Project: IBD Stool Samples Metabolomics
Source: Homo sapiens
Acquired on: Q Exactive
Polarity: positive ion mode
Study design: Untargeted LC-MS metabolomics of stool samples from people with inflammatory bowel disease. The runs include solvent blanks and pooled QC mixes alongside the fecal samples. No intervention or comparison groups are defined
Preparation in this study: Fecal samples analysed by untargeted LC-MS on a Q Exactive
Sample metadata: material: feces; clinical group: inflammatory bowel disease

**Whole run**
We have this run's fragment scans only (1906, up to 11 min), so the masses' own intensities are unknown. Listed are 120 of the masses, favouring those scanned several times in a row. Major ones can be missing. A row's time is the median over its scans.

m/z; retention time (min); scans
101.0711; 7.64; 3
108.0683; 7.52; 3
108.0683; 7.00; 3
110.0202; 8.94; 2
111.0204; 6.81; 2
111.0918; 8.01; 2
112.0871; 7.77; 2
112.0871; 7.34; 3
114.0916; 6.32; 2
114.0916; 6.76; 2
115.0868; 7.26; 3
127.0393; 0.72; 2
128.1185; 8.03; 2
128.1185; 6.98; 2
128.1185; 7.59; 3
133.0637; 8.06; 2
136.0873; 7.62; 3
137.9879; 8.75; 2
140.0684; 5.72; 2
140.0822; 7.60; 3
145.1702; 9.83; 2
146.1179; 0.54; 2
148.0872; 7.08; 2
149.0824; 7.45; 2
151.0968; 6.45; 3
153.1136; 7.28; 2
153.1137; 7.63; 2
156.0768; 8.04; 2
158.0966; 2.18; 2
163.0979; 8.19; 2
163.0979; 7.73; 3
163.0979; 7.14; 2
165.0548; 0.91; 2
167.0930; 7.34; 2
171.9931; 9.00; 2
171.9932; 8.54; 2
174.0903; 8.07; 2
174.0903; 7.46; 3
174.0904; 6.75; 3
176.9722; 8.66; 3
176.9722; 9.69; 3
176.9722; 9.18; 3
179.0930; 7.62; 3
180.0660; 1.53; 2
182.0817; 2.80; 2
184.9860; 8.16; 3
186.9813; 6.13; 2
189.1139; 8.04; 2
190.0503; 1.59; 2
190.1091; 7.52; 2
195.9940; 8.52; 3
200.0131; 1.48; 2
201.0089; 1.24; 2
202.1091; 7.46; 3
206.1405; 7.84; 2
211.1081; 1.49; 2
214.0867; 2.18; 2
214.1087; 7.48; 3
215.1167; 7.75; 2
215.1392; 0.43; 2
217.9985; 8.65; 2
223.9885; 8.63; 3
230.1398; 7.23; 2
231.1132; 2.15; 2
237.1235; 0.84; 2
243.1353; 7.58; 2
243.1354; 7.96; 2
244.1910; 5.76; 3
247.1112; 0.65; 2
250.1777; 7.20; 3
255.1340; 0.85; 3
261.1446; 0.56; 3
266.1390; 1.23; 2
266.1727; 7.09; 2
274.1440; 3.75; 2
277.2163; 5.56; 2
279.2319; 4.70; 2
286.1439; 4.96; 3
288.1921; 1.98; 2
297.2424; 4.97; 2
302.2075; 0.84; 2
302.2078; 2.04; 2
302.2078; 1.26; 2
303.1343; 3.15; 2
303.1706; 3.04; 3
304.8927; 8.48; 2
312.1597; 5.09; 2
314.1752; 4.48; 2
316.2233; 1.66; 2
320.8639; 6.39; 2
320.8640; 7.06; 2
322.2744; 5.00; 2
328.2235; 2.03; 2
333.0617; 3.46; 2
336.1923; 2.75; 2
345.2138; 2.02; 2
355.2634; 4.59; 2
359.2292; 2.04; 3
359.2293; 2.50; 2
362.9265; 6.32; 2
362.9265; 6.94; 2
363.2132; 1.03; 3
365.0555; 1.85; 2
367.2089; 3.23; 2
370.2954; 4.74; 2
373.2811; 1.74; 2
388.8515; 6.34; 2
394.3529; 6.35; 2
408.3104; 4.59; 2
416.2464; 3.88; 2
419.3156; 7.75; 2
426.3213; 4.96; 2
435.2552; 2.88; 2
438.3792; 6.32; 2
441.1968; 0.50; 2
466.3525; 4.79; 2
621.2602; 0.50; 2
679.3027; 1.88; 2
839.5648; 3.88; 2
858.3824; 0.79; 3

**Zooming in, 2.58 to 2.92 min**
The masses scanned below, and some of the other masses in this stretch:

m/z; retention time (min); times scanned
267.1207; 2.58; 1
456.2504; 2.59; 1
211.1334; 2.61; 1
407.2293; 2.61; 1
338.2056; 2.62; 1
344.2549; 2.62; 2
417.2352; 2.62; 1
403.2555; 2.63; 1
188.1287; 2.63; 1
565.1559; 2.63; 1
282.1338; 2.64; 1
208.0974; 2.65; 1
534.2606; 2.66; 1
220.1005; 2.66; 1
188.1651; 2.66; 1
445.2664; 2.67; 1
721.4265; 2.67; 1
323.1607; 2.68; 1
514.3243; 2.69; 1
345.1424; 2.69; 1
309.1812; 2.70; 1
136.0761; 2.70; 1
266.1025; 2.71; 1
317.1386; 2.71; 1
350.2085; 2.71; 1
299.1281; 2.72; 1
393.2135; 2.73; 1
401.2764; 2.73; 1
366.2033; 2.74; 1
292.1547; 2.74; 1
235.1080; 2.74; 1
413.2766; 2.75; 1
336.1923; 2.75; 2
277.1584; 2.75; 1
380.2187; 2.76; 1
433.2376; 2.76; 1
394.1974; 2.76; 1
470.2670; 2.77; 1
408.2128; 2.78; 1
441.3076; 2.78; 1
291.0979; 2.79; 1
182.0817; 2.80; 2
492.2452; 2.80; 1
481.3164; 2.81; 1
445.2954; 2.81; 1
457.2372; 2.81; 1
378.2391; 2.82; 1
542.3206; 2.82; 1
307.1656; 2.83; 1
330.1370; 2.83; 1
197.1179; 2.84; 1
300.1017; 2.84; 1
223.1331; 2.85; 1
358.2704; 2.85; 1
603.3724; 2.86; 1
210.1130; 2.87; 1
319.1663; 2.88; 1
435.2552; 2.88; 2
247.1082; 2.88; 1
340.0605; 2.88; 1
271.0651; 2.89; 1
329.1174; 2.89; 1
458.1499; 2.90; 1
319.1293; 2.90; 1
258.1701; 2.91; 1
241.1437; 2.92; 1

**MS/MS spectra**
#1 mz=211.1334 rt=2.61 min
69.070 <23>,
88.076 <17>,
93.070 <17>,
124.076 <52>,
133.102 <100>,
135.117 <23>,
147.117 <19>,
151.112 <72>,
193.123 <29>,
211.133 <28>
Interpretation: Ion C12H19O3+, likely [M+H]+ of C12H18O3; structure open. (p = 0.94).
Ranked candidates for C12H18O3 [M+H]+: 27% Jasmonic acid, CCC=CCC1C(=O)CCC1CC(=O)O; 4% Botryosphaerinone, CCC=CCC1CC(=O)CC1CC(=O)O; 3% CCC=CCC12OC1CCC2CC(=O)O; 66% something else
Annotated peaks: 69.070 C5H9+ (C7H10O3 lost); 93.070 C7H9+ (C5H10O3 lost); 133.102 C10H13+ (C2H6O3 lost); 135.117 C10H15+ (C2H4O3 lost); 147.117 C11H15+ (CH2O2 + H2O lost); 151.112 C10H15O+ (C2H4O2 lost); 193.123 C12H17O2+ (H2O lost); 211.133 C12H19O3+ (precursor)

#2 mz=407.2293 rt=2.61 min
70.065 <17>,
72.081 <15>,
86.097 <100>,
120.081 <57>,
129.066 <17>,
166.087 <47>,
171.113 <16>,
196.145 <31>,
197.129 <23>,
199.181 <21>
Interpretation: Tentatively Gln-Ile-Phe, CCC(C)C(NC(=O)C(N)CCC(N)=O)C(=O)NC(Cc1ccccc1)C(=O)O or a related isomer (C20H30N4O5, [M+H]+). (p = 0.52). Class: Polypeptides.
Ranked candidates for C20H30N4O5 [M+H]+: 26% Gln-Ile-Phe, CCC(C)C(NC(=O)C(N)CCC(N)=O)C(=O)NC(Cc1ccccc1)C(=O)O; 8% Gln-Leu-Phe, CC(C)CC(NC(=O)C(N)CCC(N)=O)C(=O)NC(Cc1ccccc1)C(=O)O; 66% something else
Annotated peaks: 70.065 C4H8N+; 72.081 C4H10N+; 86.097 C5H12N+; 120.081 C8H10N+; 129.066 C5H9N2O2+; 166.087 C9H12NO2+; 171.113 C8H15N2O2+; 196.145 C10H18N3O+; 197.129 C10H17N2O2+; 199.181 C11H23N2O+

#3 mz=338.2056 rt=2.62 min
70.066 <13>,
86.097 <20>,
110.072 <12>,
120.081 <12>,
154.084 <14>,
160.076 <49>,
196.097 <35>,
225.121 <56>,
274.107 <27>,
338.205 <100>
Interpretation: Ion C15H29N3NaO4+, likely [M+Na]+ of C15H29N3O4; structure open. This scan alone may not settle the call. (p = 0.81).
Annotated peaks: 70.066 C4H8N+; 86.097 C5H12N+; 110.072 C5H8N3+; 120.081 C8H10N+; 154.084 C6H13NNaO2+ (C9H16N2O2 lost); 160.076 C10H10NO+; 196.097 C10H14NO3+; 225.121 C9H18N2NaO3+ (C6H11NO lost); 338.205 C15H29N3NaO4+ (precursor)

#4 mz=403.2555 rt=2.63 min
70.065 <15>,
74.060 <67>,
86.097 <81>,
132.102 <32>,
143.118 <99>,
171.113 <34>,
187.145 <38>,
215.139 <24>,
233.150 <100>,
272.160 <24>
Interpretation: Ion C18H35N4O6+, likely [M+H]+ of C18H34N4O6; structure open. (p = 0.94). Class: Polypeptides.
Annotated peaks: 70.065 C4H8N+; 74.060 C3H8NO+; 86.097 C5H12N+; 132.102 C6H14NO2+; 143.118 C7H15N2O+; 171.113 C8H15N2O2+; 187.145 C9H19N2O2+; 215.139 C10H19N2O3+ (C8H16N2O3 lost); 233.150 C10H21N2O4+ (C8H14N2O2 lost); 272.160 C12H22N3O4+ (C6H13NO2 lost)

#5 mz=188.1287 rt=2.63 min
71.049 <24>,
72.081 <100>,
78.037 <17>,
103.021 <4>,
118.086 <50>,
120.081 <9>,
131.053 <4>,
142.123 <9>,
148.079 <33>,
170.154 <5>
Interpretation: Ion C9H18NO3+, likely [M+H]+ of C9H17NO3; structure open. (p = 0.94). Class: Carboxylic acids and derivatives.
Ranked candidates for C9H17NO3 [M+H]+: 6% 2-(butanoylamino)pentanoic acid, CCCC(=O)NC(CCC)C(=O)O; 6% 3-methyl-2-(2-methylpropanoylamino)butanoic acid, CC(C)C(=O)NC(C(=O)O)C(C)C; 4% Val-C4:0, CCCC(=O)NC(C(=O)O)C(C)C (in silico); 84% something else
Annotated peaks: 71.049 C4H7O+ (C5H11NO2 lost); 72.081 C4H10N+ (C5H8O3 lost); 118.086 C5H12NO2+ (C4H6O lost); 120.081 C8H10N+; 142.123 C8H16NO+ (CH2O2 lost)

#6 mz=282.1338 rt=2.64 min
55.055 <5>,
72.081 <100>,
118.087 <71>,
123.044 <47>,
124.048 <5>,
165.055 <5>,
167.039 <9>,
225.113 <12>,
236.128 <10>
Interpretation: Ion C14H20NO5+, likely [M+H]+ of C14H19NO5; structure open. (p = 0.97). Class: Carboxylic acids and derivatives.
Ranked candidates for C14H19NO5 [M+H]+: 21% CC(C)C(NC(=O)CCc1ccc(O)c(O)c1)C(=O)O (in silico); 79% something else
Annotated peaks: 55.055 C4H7+; 72.081 C4H10N+; 118.087 C5H12NO2+ (C9H8O3 lost); 123.044 C7H7O2+ (C7H13NO3 lost); 165.055 C9H9O3+ (C5H11NO2 lost); 225.113 C12H17O4+ (C2H3NO lost); 236.128 C13H18NO3+ (CH2O2 lost)

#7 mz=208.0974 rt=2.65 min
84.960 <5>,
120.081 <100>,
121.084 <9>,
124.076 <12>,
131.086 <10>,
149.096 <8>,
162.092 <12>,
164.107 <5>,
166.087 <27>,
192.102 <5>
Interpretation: Tentative: N-acetylphenylalanine (C11H13NO3, [M+H]+), CC(=O)NC(Cc1ccccc1)C(=O)O, or a close isomer. Belongs to Carboxylic acids and derivatives.
Annotated peaks: 120.081 C8H10N+ (C3H4O3 lost); 162.092 C10H12NO+ (CH2O2 lost); 166.087 C9H12NO2+ (C2H2O lost)

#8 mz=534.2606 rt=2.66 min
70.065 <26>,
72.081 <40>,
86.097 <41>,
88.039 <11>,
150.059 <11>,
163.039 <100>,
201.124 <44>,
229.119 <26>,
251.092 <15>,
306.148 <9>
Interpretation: Ion C22H40N5O8S+, likely [M+H]+ of C22H39N5O8S; structure open. (p = 0.94).
Annotated peaks: 70.065 C4H8N+; 72.081 C4H10N+; 86.097 C5H12N+; 88.039 C3H6NO2+; 150.059 C5H12NO2S+; 163.039 C9H7O3+; 201.124 C9H17N2O3+; 229.119 C10H17N2O4+; 251.092 C13H15O5+

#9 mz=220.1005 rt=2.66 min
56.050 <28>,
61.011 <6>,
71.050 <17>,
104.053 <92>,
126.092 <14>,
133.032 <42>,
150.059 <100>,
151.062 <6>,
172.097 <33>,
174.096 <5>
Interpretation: Putatively Met-C4:0 (C9H17NO3S, [M+H]+): CCCC(=O)NC(CCSC)C(=O)O.
Annotated peaks: 56.050 C3H6N+ (C6H12O3S lost); 61.011 C2H5S+ (C7H13NO3 lost); 71.050 C4H7O+ (piece *C(=O)CCC); 104.053 C4H10NS+ (C5H8O3 lost); 126.092 C7H12NO+ (C2H6O2S lost); 133.032 C5H9O2S+ (piece *C(CCSC)C(=O)O); 150.059 C5H12NO2S+ (piece *NC(CCSC)C(=O)O); 172.097 C8H14NO3+ (CH4S lost); 174.096 C8H16NOS+ (CH2O2 lost)

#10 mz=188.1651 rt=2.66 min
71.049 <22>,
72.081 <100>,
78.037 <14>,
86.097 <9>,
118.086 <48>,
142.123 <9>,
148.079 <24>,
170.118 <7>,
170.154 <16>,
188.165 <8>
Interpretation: Ion C10H22NO2+, likely [M+H]+ of C10H21NO2; structure open. (p = 0.96).
Annotated peaks: 71.049 C4H7O+ (C6H15NO lost); 72.081 C4H10N+ (C6H12O2 lost); 86.097 C5H12N+ (C5H10O2 lost); 118.086 C5H12NO2+ (C5H10 lost); 142.123 C8H16NO+ (C2H6O lost); 170.154 C10H20NO+ (H2O lost); 188.165 C10H22NO2+ (precursor)

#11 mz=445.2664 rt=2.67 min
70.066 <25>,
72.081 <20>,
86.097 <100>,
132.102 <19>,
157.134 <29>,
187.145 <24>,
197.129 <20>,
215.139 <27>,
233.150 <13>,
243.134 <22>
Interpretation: Ion C20H37N4O7+, likely [M+H]+ of C20H36N4O7; structure open. This scan alone may not settle the call. (p = 0.86).
Annotated peaks: 70.066 C4H8N+; 72.081 C4H10N+; 86.097 C5H12N+; 132.102 C6H14NO2+; 157.134 C8H17N2O+; 187.145 C9H19N2O2+; 197.129 C10H17N2O2+; 215.139 C10H19N2O3+; 233.150 C10H21N2O4+; 243.134 C11H19N2O4+

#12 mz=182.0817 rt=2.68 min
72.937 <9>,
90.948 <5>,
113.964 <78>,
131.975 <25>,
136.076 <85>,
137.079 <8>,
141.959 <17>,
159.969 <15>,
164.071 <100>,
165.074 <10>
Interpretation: The ion is C9H12NO3+. May be an in-source fragment. (p = 0.99).
Annotated peaks: 136.076 C8H10NO+ (CH2O2 lost); 164.071 C9H10NO2+ (H2O lost)

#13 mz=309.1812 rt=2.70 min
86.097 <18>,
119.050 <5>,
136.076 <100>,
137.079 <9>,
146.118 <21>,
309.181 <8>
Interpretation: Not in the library, but it fragments like H-Tyr-Leu-OH (CC(C)CC(NC(=O)C(N)Cc1ccc(O)cc1)C(=O)O) offset by +14.0157 = +CH2. 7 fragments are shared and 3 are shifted. That gives C16H24N2O4 ([M+H]+). Suggests one more CH2 (methylated form or homolog). The link is tentative.
Annotated peaks: 86.097 C5H12N+; 119.050 C8H7O+ (C8H18N2O3 lost); 136.076 C8H10NO+ (C8H15NO3 lost); 146.118 C7H16NO2+ (C9H9NO2 lost); 309.181 C16H25N2O4+ (precursor)

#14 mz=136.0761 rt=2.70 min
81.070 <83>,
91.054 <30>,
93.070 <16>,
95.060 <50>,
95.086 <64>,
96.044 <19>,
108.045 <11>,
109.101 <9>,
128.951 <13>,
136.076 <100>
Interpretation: The ion is C8H10NO+. (p = 0.97).
Annotated peaks: 81.070 C6H9+ (C2HNO lost); 91.054 C7H7+ (CH3NO lost); 93.070 C7H9+ (HNCO lost); 96.044 C5H6NO+ (C3H4 lost); 108.045 C6H6NO+ (C2H4 lost); 136.076 C8H10NO+ (precursor)

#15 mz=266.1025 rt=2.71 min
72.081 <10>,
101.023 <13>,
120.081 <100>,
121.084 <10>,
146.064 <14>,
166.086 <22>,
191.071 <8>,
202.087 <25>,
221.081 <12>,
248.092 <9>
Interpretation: Tentatively N-succinyl-phenylalanine, O=C(O)CCC(=O)NC(Cc1ccccc1)C(=O)O (C13H15NO5, [M+H]+). (p = 0.59). Class: Carboxylic acids and derivatives.
Ranked candidates for C13H15NO5 [M+H]+: 59% N-succinyl-phenylalanine, O=C(O)CCC(=O)NC(Cc1ccccc1)C(=O)O; 41% something else
Annotated peaks: 72.081 C4H10N+ (C9H6O5 lost); 101.023 C4H5O3+ (C9H11NO2 lost); 120.081 C8H10N+ (C5H6O5 lost); 166.086 C9H12NO2+ (C4H4O3 lost); 191.071 C11H11O3+ (C2H5NO2 lost); 202.087 C12H12NO2+ (CH2O2 + H2O lost); 221.081 C12H13O4+ (CH3NO lost); 248.092 C13H14NO4+ (H2O lost)

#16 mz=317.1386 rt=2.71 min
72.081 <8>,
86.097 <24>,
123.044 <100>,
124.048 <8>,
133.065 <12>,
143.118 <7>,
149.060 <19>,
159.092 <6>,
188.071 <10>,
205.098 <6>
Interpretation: Fragments with one fitting formula: 159.092 C10H11N2+, 143.118 C7H15N2O+, 123.044 C7H7O2+, 86.097 C5H12N+, 72.081 C4H10N+. Possible markers: 86.097 (leucine or isoleucine immonium).

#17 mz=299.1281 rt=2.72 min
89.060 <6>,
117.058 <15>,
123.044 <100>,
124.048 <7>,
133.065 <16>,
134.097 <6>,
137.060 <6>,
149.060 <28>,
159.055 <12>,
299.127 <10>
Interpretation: The ion is C18H19O4+. (p = 1.00).
Ranked candidates: 33% 2',4'-Dihydroxy-3,7':4,8'-diepoxylign-7-ene, CC=Cc1ccc2c(c1)OC(c1ccc(O)cc1O)C(C)O2 as [M+H]+; 7% OCC(Cc1ccc(O)c(O)c1)C(CO)Cc1ccc(O)c(O)c1 as [M+H-2H2O]+; 60% something else
Annotated peaks: 123.044 C7H7O2+ (C11H12O2 lost); 133.065 C9H9O+ (C9H10O3 lost); 137.060 C8H9O2+ (C10H10O2 lost); 149.060 C9H9O2+ (C9H10O2 lost); 299.127 C18H19O4+ (precursor)

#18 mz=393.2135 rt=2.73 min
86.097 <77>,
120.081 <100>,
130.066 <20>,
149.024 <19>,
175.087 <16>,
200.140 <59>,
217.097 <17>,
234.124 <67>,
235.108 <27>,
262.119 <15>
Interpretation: Tentatively Asn-Phe-Leu, CC(C)CC(NC(=O)C(Cc1ccccc1)NC(=O)C(N)CC(N)=O)C(=O)O or a related isomer (C19H28N4O5, [M+H]+). (p = 0.52). Class: Polypeptides.
Ranked candidates for C19H28N4O5 [M+H]+: 32% Asn-Phe-Leu, CC(C)CC(NC(=O)C(Cc1ccccc1)NC(=O)C(N)CC(N)=O)C(=O)O; 9% Asn-Phe-Ile, CCC(C)C(NC(=O)C(Cc1ccccc1)NC(=O)C(N)CC(N)=O)C(=O)O; 59% something else
Annotated peaks: 86.097 C5H12N+; 120.081 C8H10N+; 130.066 C9H8N+; 149.024 C8H5O3+; 175.087 C10H11N2O+; 200.140 C9H18N3O2+ (C10H11NO3 lost); 217.097 C12H13N2O2+ (C7H16N2O3 lost); 234.124 C12H16N3O2+ (C7H13NO3 lost); 235.108 C12H15N2O3+ (C7H14N2O2 lost); 262.119 C13H16N3O3+ (C6H13NO2 lost)

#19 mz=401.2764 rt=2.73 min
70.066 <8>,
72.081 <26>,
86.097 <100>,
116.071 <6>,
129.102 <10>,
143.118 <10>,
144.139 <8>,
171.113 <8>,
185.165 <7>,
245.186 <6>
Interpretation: Ion C19H37N4O5+, likely [M+H]+ of C19H36N4O5; structure open. (p = 0.97). Class: Polypeptides.
Annotated peaks: 70.066 C4H8N+; 72.081 C4H10N+; 86.097 C5H12N+; 116.071 C5H10NO2+; 129.102 C6H13N2O+; 143.118 C7H15N2O+; 144.139 C8H18NO+; 171.113 C8H15N2O2+; 185.165 C10H21N2O+; 245.186 C12H25N2O3+ (C7H12N2O2 lost)

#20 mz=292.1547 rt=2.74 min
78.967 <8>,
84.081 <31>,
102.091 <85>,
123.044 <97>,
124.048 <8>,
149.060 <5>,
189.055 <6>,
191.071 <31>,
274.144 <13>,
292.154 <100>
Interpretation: The ion is C16H22NO4+. (p = 0.99).
Annotated peaks: 84.081 C5H10N+; 102.091 C5H12NO+ (C11H10O3 lost); 123.044 C7H7O2+ (C9H15NO2 lost); 149.060 C9H9O2+ (C7H13NO2 lost); 189.055 C11H9O3+ (C5H13NO lost); 191.071 C11H11O3+ (C5H11NO lost); 274.144 C16H20NO3+ (H2O lost); 292.154 C16H22NO4+ (precursor)

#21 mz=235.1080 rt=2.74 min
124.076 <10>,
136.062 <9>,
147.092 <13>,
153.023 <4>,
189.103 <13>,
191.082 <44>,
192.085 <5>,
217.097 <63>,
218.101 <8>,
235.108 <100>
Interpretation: The ion is C12H15N2O3+. (p = 1.00).
Annotated peaks: 124.076 C7H10NO+ (C5H5NO2 lost); 136.062 C7H8N2O+•; 147.092 C9H11N2+ (C3H4O3 lost); 189.103 C11H13N2O+ (CH2O2 lost); 191.082 C10H11N2O2+ (C2H4O lost); 217.097 C12H13N2O2+ (H2O lost); 235.108 C12H15N2O3+ (precursor)

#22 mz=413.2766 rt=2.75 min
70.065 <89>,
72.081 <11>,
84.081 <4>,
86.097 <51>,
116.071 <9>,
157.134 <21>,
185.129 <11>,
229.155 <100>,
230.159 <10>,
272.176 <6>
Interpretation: Ion C20H37N4O5+, likely [M+H]+ of C20H36N4O5; structure open. (p = 0.98). Class: Polypeptides.
Annotated peaks: 70.065 C4H8N+; 72.081 C4H10N+; 84.081 C5H10N+; 86.097 C5H12N+; 116.071 C5H10NO2+; 157.134 C8H17N2O+; 185.129 C9H17N2O2+; 229.155 C11H21N2O3+ (C9H16N2O2 lost)

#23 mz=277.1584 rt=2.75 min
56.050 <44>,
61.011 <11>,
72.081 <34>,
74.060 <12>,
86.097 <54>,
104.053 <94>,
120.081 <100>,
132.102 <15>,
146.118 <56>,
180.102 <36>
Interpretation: Ion formula probably C12H25N2O3S+. The call may need more than this one scan. (p = 0.74).
Annotated peaks: 56.050 C3H6N+; 61.011 C2H5S+; 72.081 C4H10N+; 74.060 C3H8NO+; 86.097 C5H12N+ (C7H13NO3S lost); 104.053 C4H10NS+ (C8H15NO3 lost); 120.081 C8H10N+; 132.102 C6H14NO2+ (C6H11NOS lost); 146.118 C7H16NO2+ (C5H9NOS lost); 180.102 C10H14NO2+

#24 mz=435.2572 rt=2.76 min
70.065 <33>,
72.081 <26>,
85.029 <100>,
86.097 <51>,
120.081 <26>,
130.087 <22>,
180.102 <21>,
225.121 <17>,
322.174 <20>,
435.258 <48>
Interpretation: Ion C20H36N4NaO5+, likely [M+Na]+ of C20H36N4O5; structure open. (p = 0.89). Class: Polypeptides. Another ion of the same compound would help confirm this.
Annotated peaks: 70.065 C4H8N+; 72.081 C4H10N+; 85.029 C4H5O2+; 86.097 C5H12N+; 120.081 C8H10N+; 130.087 C6H12NO2+; 180.102 C10H14NO2+; 225.121 C9H18N2NaO3+; 322.174 C14H25N3NaO4+ (C6H11NO lost); 435.258 C20H36N4NaO5+ (precursor)

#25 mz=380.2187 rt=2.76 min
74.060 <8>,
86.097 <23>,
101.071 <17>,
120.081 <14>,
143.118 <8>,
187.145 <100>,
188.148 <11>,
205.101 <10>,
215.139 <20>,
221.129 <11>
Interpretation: Ion C19H30N3O5+, likely [M+H]+ of C19H29N3O5; structure open. (p = 0.98). Class: Polypeptides.
Ranked candidates for C19H29N3O5 [M+H]+: 44% Thr-Ile-Phe, CCC(C)C(NC(=O)C(N)C(C)O)C(=O)NC(Cc1ccccc1)C(=O)O; 7% Thr-Leu-Phe, CC(C)CC(NC(=O)C(N)C(C)O)C(=O)NC(Cc1ccccc1)C(=O)O; 49% something else
Annotated peaks: 74.060 C3H8NO+; 86.097 C5H12N+; 101.071 C4H9N2O+; 120.081 C8H10N+; 143.118 C7H15N2O+; 187.145 C9H19N2O2+ (C10H11NO3 lost); 205.101 C16H13+; 215.139 C10H19N2O3+ (C9H11NO2 lost); 221.129 C12H17N2O2+ (C7H13NO3 lost)

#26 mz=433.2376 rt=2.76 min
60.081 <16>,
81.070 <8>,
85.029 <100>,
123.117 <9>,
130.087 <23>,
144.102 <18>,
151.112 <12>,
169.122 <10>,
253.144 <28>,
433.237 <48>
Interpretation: Ion C20H37N2O6S+, likely [M+H]+ of C20H36N2O6S; structure open. (p = 0.93).
Ranked candidates for C20H36N2O6S [M+H]+: 14% CCCCCC=CC(CC(=O)OC(CC(=O)[O-])C[N+](C)(C)C)SCC(N)C(=O)O (in silico); 3% CCCCCC=CC(CC(=O)OC(CCC(=O)[O-])[N+](C)(C)C)SCC(N)C(=O)O (in silico); 83% something else
Annotated peaks: 60.081 C3H10N+; 81.070 C6H9+; 85.029 C4H5O2+; 123.117 C9H15+; 130.087 C6H12NO2+; 144.102 C7H14NO2+; 151.112 C10H15O+; 169.122 C10H17O2+; 253.144 C14H21O4+ (C6H16N2O2S lost); 433.237 C20H37N2O6S+ (precursor)

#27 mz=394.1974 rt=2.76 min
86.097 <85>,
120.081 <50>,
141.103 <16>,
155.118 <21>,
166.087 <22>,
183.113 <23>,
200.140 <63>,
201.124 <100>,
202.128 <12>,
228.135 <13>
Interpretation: Ion C19H28N3O6+, likely [M+H]+ of C19H27N3O6; structure open. (p = 0.94). Class: Polypeptides.
Ranked candidates for C19H27N3O6 [M+H]+: 52% Asp-Ile-Phe, CCC(C)C(NC(=O)C(N)CC(=O)O)C(=O)NC(Cc1ccccc1)C(=O)O; 7% Asp-Leu-Phe, CC(C)CC(NC(=O)C(N)CC(=O)O)C(=O)NC(Cc1ccccc1)C(=O)O; 41% something else
Annotated peaks: 86.097 C5H12N+; 120.081 C8H10N+; 141.103 C7H13N2O+; 155.118 C8H15N2O+; 166.087 C9H12NO2+; 183.113 C9H15N2O2+; 200.140 C9H18N3O2+ (C10H10O4 lost); 201.124 C9H17N2O3+ (C10H11NO3 lost); 228.135 C10H18N3O3+ (C9H10O3 lost)

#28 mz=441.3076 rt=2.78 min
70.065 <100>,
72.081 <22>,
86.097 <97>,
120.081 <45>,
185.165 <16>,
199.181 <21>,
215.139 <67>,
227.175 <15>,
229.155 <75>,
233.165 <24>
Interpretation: Ion C22H41N4O5+, likely [M+H]+ of C22H40N4O5; structure open. (p = 0.98).
Annotated peaks: 70.065 C4H8N+; 72.081 C4H10N+; 86.097 C5H12N+; 120.081 C8H10N+; 185.165 C10H21N2O+; 199.181 C11H23N2O+; 215.139 C10H19N2O3+; 227.175 C12H23N2O2+; 229.155 C11H21N2O3+; 233.165 C14H21N2O+

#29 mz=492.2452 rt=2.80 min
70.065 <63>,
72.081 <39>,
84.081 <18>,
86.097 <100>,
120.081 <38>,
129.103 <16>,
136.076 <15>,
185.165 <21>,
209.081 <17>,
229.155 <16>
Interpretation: Ion C23H34N5O7+, likely [M+H]+ of C23H33N5O7; structure open. This scan alone may not settle the call. (p = 0.91).
Ranked candidates for C23H33N5O7 [M+H]+: 19% CC(C)C(NC(=O)C(N)CO)C(=O)NC(C(=O)NC(Cc1c[nH]c2ccccc12)C(=O)O)C(C)O (in silico); 81% something else
Annotated peaks: 70.065 C4H8N+; 72.081 C4H10N+; 84.081 C5H10N+; 86.097 C5H12N+; 120.081 C8H10N+; 129.103 C6H13N2O+; 136.076 C8H10NO+; 185.165 C10H21N2O+; 209.081 C11H13O4+; 229.155 C11H21N2O3+

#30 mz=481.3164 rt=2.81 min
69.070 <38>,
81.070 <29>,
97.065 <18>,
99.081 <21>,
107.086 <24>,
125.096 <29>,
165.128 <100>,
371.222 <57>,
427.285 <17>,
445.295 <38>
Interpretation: Losses from the precursor: 2 H2O to 445.295, 3 H2O to 427.285. Fragments with one fitting formula: 165.128 C11H17O+, 125.096 C8H13O+, 107.086 C8H11+, 99.081 C6H11O+, 97.065 C6H9O+, 81.070 C6H9+, 69.070 C5H9+.

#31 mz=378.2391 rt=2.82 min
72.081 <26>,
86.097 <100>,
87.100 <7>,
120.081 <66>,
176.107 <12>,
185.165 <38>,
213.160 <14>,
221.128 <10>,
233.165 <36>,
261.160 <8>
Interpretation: Ion C20H32N3O4+, likely [M+H]+ of C20H31N3O4; structure open. (p = 0.97).
Ranked candidates for C20H31N3O4 [M+H]+: 23% Ile-Phe-Val, CCC(C)C(N)C(=O)NC(Cc1ccccc1)C(=O)NC(C(=O)O)C(C)C; 5% Leu-Phe-Val, CC(C)CC(N)C(=O)NC(Cc1ccccc1)C(=O)NC(C(=O)O)C(C)C; 4% Leu-Val-Phe, CC(C)CC(N)C(=O)NC(C(=O)NC(Cc1ccccc1)C(=O)O)C(C)C; 68% something else
Annotated peaks: 72.081 C4H10N+; 86.097 C5H12N+; 120.081 C8H10N+; 176.107 C11H14NO+; 185.165 C10H21N2O+ (C10H11NO3 lost); 213.160 C11H21N2O2+ (C9H11NO2 lost); 221.128 C12H17N2O2+ (C8H15NO2 lost); 233.165 C14H21N2O+ (C6H11NO3 lost); 261.160 C15H21N2O2+ (C5H11NO2 lost)

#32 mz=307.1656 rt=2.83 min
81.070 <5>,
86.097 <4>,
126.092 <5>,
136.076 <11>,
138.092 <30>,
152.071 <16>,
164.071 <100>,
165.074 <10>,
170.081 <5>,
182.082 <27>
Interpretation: The ion is C16H23N2O4+. (p = 0.99).
Annotated peaks: 81.070 C6H9+; 86.097 C5H12N+; 126.092 C7H12NO+ (C9H11NO3 lost); 136.076 C8H10NO+ (C8H13NO3 lost); 138.092 C8H12NO+ (C8H11NO3 lost); 152.071 C8H10NO2+ (C8H13NO2 lost); 164.071 C9H10NO2+ (C7H13NO2 lost); 170.081 C8H12NO3+ (C8H11NO lost); 182.082 C9H12NO3+ (C7H11NO lost)

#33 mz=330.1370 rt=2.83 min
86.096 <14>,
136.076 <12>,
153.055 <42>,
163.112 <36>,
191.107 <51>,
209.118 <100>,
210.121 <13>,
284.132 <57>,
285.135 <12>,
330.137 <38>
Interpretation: Ion C15H24NO5S+, likely [M+H]+ of C15H23NO5S; structure open. (p = 0.84). Class: Carboxylic acids and derivatives.
Annotated peaks: 86.096 C5H12N+; 136.076 C8H10NO+ (C7H14O4S lost); 153.055 C8H9O3+ (C7H15NO2S lost); 163.112 C11H15O+ (C4H9NO4S lost); 191.107 C12H15O2+ (C3H9NO3S lost); 209.118 C12H17O3+ (C3H7NO2S lost); 284.132 C14H22NO3S+ (CH2O2 lost); 330.137 C15H24NO5S+ (precursor)

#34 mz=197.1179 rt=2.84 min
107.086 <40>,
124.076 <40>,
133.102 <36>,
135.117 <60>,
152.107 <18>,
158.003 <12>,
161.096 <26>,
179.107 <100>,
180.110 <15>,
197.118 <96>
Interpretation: Level 3: C11H16O3 | [M+H]+ | Loliolide or isomer | CC1(C)CC(O)CC2(C)OC(=O)C=C12. Belongs to Organoheterocyclic compounds > Benzofurans.
Annotated peaks: 107.086 C8H11+ (C3H6O3 lost); 133.102 C10H13+ (CH2O2 + H2O lost); 135.117 C10H15+ (CH2O3 lost); 161.096 C11H13O+ (2 H2O lost); 179.107 C11H15O2+ (H2O lost); 197.118 C11H17O3+ (precursor)

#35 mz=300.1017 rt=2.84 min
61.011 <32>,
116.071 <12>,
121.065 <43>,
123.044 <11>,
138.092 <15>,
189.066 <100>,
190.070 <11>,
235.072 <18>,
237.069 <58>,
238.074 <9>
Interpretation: The ion is C12H18N3O4S+. (p = 0.99).
Annotated peaks: 61.011 C2H5S+; 116.071 C5H10NO2+ (C7H8N2O2S lost); 121.065 C8H9O+ (C4H9N3O3S lost); 123.044 C7H7O2+ (C5H11N3O2S lost); 138.092 C8H12NO+ (C4H6N2O3S lost); 189.066 C10H9N2O2+; 235.072 C11H11N2O4+; 237.069 C11H13N2O2S+ (CH5NO2 lost)

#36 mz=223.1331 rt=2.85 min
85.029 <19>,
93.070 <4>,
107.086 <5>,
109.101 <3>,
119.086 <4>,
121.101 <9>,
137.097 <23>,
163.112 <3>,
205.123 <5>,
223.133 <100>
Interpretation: The ion is C13H19O3+. (p = 1.00).
Annotated peaks: 85.029 C4H5O2+ (C9H14O lost); 93.070 C7H9+ (C6H10O3 lost); 107.086 C8H11+ (C5H8O3 lost); 109.101 C8H13+ (C5H6O3 lost); 119.086 C9H11+ (C4H8O3 lost); 121.101 C9H13+ (C4H6O3 lost); 137.097 C9H13O+ (C4H6O2 lost); 163.112 C11H15O+ (C2H4O2 lost); 205.123 C13H17O2+ (H2O lost); 223.133 C13H19O3+ (precursor)

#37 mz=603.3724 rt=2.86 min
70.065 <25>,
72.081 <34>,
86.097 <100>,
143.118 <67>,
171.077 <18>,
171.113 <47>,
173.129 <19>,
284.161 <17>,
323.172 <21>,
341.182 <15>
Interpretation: Ion C27H51N6O9+, likely [M+H]+ of C27H50N6O9; structure open. (p = 0.95). Class: Carboxylic acids and derivatives.
Annotated peaks: 70.065 C4H8N+; 72.081 C4H10N+; 86.097 C5H12N+; 143.118 C7H15N2O+; 171.077 C7H11N2O3+; 171.113 C8H15N2O2+; 173.129 C8H17N2O2+; 284.161 C13H22N3O4+; 323.172 C15H23N4O4+

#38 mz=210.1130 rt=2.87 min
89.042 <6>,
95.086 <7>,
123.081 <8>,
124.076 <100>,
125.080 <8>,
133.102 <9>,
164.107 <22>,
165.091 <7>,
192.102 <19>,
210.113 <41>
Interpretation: The ion is C11H16NO3+. (p = 1.00).
Annotated peaks: 95.086 C7H11+ (C4H5NO3 lost); 123.081 C8H11O+ (C3H5NO2 lost); 124.076 C7H10NO+ (C4H6O2 lost); 133.102 C10H13+ (CH3NO3 lost); 164.107 C10H14NO+ (CH2O2 lost); 165.091 C10H13O2+ (CH3NO lost); 192.102 C11H14NO2+ (H2O lost); 210.113 C11H16NO3+ (precursor)

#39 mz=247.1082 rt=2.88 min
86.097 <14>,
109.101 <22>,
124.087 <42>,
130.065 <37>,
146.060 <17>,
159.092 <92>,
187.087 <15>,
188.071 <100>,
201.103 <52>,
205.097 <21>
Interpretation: Level 3: C13H14N2O3 | [M+H]+ | N-Acetyltryptophan or isomer | C(Cc1c[nH]c2ccccc12)(NC(C)=O)C(=O)O. Compound class: Organic acids and derivatives / Carboxylic acids and derivatives.
Annotated peaks: 130.065 C9H8N+ (C4H7NO3 lost); 146.060 C9H8NO+ (C4H7NO2 lost); 159.092 C10H11N2+ (C3H4O3 lost); 187.087 C11H11N2O+ (C2H4O2 lost); 188.071 C11H10NO2+ (C2H5NO lost); 201.103 C12H13N2O+ (CH2O2 lost); 205.097 C11H13N2O2+ (C2H2O lost)

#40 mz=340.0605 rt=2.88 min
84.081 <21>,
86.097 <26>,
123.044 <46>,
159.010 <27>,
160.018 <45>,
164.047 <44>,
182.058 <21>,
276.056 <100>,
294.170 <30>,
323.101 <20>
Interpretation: Fragments with one fitting formula: 123.044 C7H7O2+, 86.097 C5H12N+, 84.081 C5H10N+. Possible markers: 86.097 (leucine or isoleucine immonium), 84.081 (lysine or pipecolate immonium). Candidate ion formulas, none certain: C13H14N3O6S+, score 0.44.

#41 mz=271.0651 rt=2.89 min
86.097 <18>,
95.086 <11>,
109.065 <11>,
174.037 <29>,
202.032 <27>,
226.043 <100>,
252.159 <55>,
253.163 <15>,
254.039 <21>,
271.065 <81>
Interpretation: Ion C13H11N4OS+, likely [M+H]+ of C13H10N4OS; structure open. (p = 0.80).
Annotated peaks: 174.037 C10H8NS+ (C3H3N3O lost); 202.032 C11H8NOS+ (C2H3N3 lost); 226.043 C12H8N3S+ (CH3NO lost); 254.039 C13H8N3OS+ (NH3 lost); 271.065 C13H11N4OS+ (precursor)

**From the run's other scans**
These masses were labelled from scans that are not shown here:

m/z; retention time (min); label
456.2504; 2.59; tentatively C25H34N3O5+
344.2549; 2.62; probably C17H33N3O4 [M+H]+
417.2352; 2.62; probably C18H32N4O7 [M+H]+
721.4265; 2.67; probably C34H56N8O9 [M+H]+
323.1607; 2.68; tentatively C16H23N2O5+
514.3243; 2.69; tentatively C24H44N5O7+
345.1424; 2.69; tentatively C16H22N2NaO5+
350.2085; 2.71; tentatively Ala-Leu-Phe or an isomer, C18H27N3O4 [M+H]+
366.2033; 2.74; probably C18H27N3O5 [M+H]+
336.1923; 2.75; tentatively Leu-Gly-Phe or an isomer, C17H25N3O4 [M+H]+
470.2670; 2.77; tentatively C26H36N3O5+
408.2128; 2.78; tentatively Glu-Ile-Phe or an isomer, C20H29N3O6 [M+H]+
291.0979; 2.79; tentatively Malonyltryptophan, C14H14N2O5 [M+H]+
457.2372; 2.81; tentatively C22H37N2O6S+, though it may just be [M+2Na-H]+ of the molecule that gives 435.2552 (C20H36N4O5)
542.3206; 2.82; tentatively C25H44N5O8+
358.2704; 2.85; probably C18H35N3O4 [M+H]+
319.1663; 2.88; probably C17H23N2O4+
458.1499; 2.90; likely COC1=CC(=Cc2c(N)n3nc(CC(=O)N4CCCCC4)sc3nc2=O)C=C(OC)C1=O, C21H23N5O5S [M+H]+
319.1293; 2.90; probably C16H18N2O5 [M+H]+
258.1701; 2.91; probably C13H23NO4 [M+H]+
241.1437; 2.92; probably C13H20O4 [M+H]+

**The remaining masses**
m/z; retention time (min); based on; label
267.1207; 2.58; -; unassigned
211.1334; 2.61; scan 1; probably C12H18O3 [M+H]+
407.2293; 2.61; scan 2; tentatively Gln-Ile-Phe or an isomer, C20H30N4O5 [M+H]+
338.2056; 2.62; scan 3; probably C15H29N3O4 [M+Na]+
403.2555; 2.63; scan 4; probably C18H34N4O6 [M+H]+
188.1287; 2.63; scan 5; probably C9H17NO3 [M+H]+
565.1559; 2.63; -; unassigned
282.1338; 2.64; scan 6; probably C14H19NO5 [M+H]+
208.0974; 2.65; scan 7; tentatively N-acetylphenylalanine or an isomer, C11H13NO3 [M+H]+
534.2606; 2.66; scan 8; probably C22H39N5O8S [M+H]+
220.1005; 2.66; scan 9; putatively Met-C4:0, C9H17NO3S [M+H]+
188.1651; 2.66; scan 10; probably C10H21NO2 [M+H]+
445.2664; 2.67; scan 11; probably C20H36N4O7 [M+H]+
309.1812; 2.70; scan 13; probably C16H24N2O4 [M+H]+
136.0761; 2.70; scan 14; C8H10NO+
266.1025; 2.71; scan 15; tentatively N-succinyl-phenylalanine, C13H15NO5 [M+H]+
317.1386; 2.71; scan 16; unassigned
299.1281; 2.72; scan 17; C18H19O4+
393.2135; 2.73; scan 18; tentatively Asn-Phe-Leu or an isomer, C19H28N4O5 [M+H]+
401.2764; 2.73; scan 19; probably C19H36N4O5 [M+H]+
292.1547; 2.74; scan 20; C16H22NO4+
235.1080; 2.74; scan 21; C12H15N2O3+
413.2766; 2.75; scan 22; probably C20H36N4O5 [M+H]+
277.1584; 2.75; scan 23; tentatively C12H25N2O3S+
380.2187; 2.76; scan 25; probably C19H29N3O5 [M+H]+
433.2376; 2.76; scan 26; probably C20H36N2O6S [M+H]+
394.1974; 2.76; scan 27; probably C19H27N3O6 [M+H]+
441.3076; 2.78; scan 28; probably C22H40N4O5 [M+H]+
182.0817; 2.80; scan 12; C9H12NO3+
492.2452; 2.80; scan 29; probably C23H33N5O7 [M+H]+
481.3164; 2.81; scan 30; unassigned
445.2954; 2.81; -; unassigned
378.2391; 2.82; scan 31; probably C20H31N3O4 [M+H]+
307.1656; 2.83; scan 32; C16H23N2O4+
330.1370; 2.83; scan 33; probably C15H23NO5S [M+H]+
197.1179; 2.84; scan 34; tentatively Loliolide or an isomer, C11H16O3 [M+H]+
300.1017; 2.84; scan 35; C12H18N3O4S+
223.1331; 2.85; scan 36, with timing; probably [M+H-H2O]+ of the molecule that gives 241.1437 (C13H20O4)
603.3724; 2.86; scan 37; probably C27H50N6O9 [M+H]+
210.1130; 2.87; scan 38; C11H16NO3+
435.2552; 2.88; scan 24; probably C20H36N4O5 [M+Na]+
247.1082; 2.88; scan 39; tentatively N-Acetyltryptophan or an isomer, C13H14N2O3 [M+H]+
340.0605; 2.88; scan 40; unassigned
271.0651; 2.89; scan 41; probably C13H10N4OS [M+H]+
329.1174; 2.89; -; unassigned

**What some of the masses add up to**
- At 2.92 min, 2 masses probably come from one molecule, C13H20O4: 241.1437 [M+H]+ and 223.1331 [M+H-H2O]+.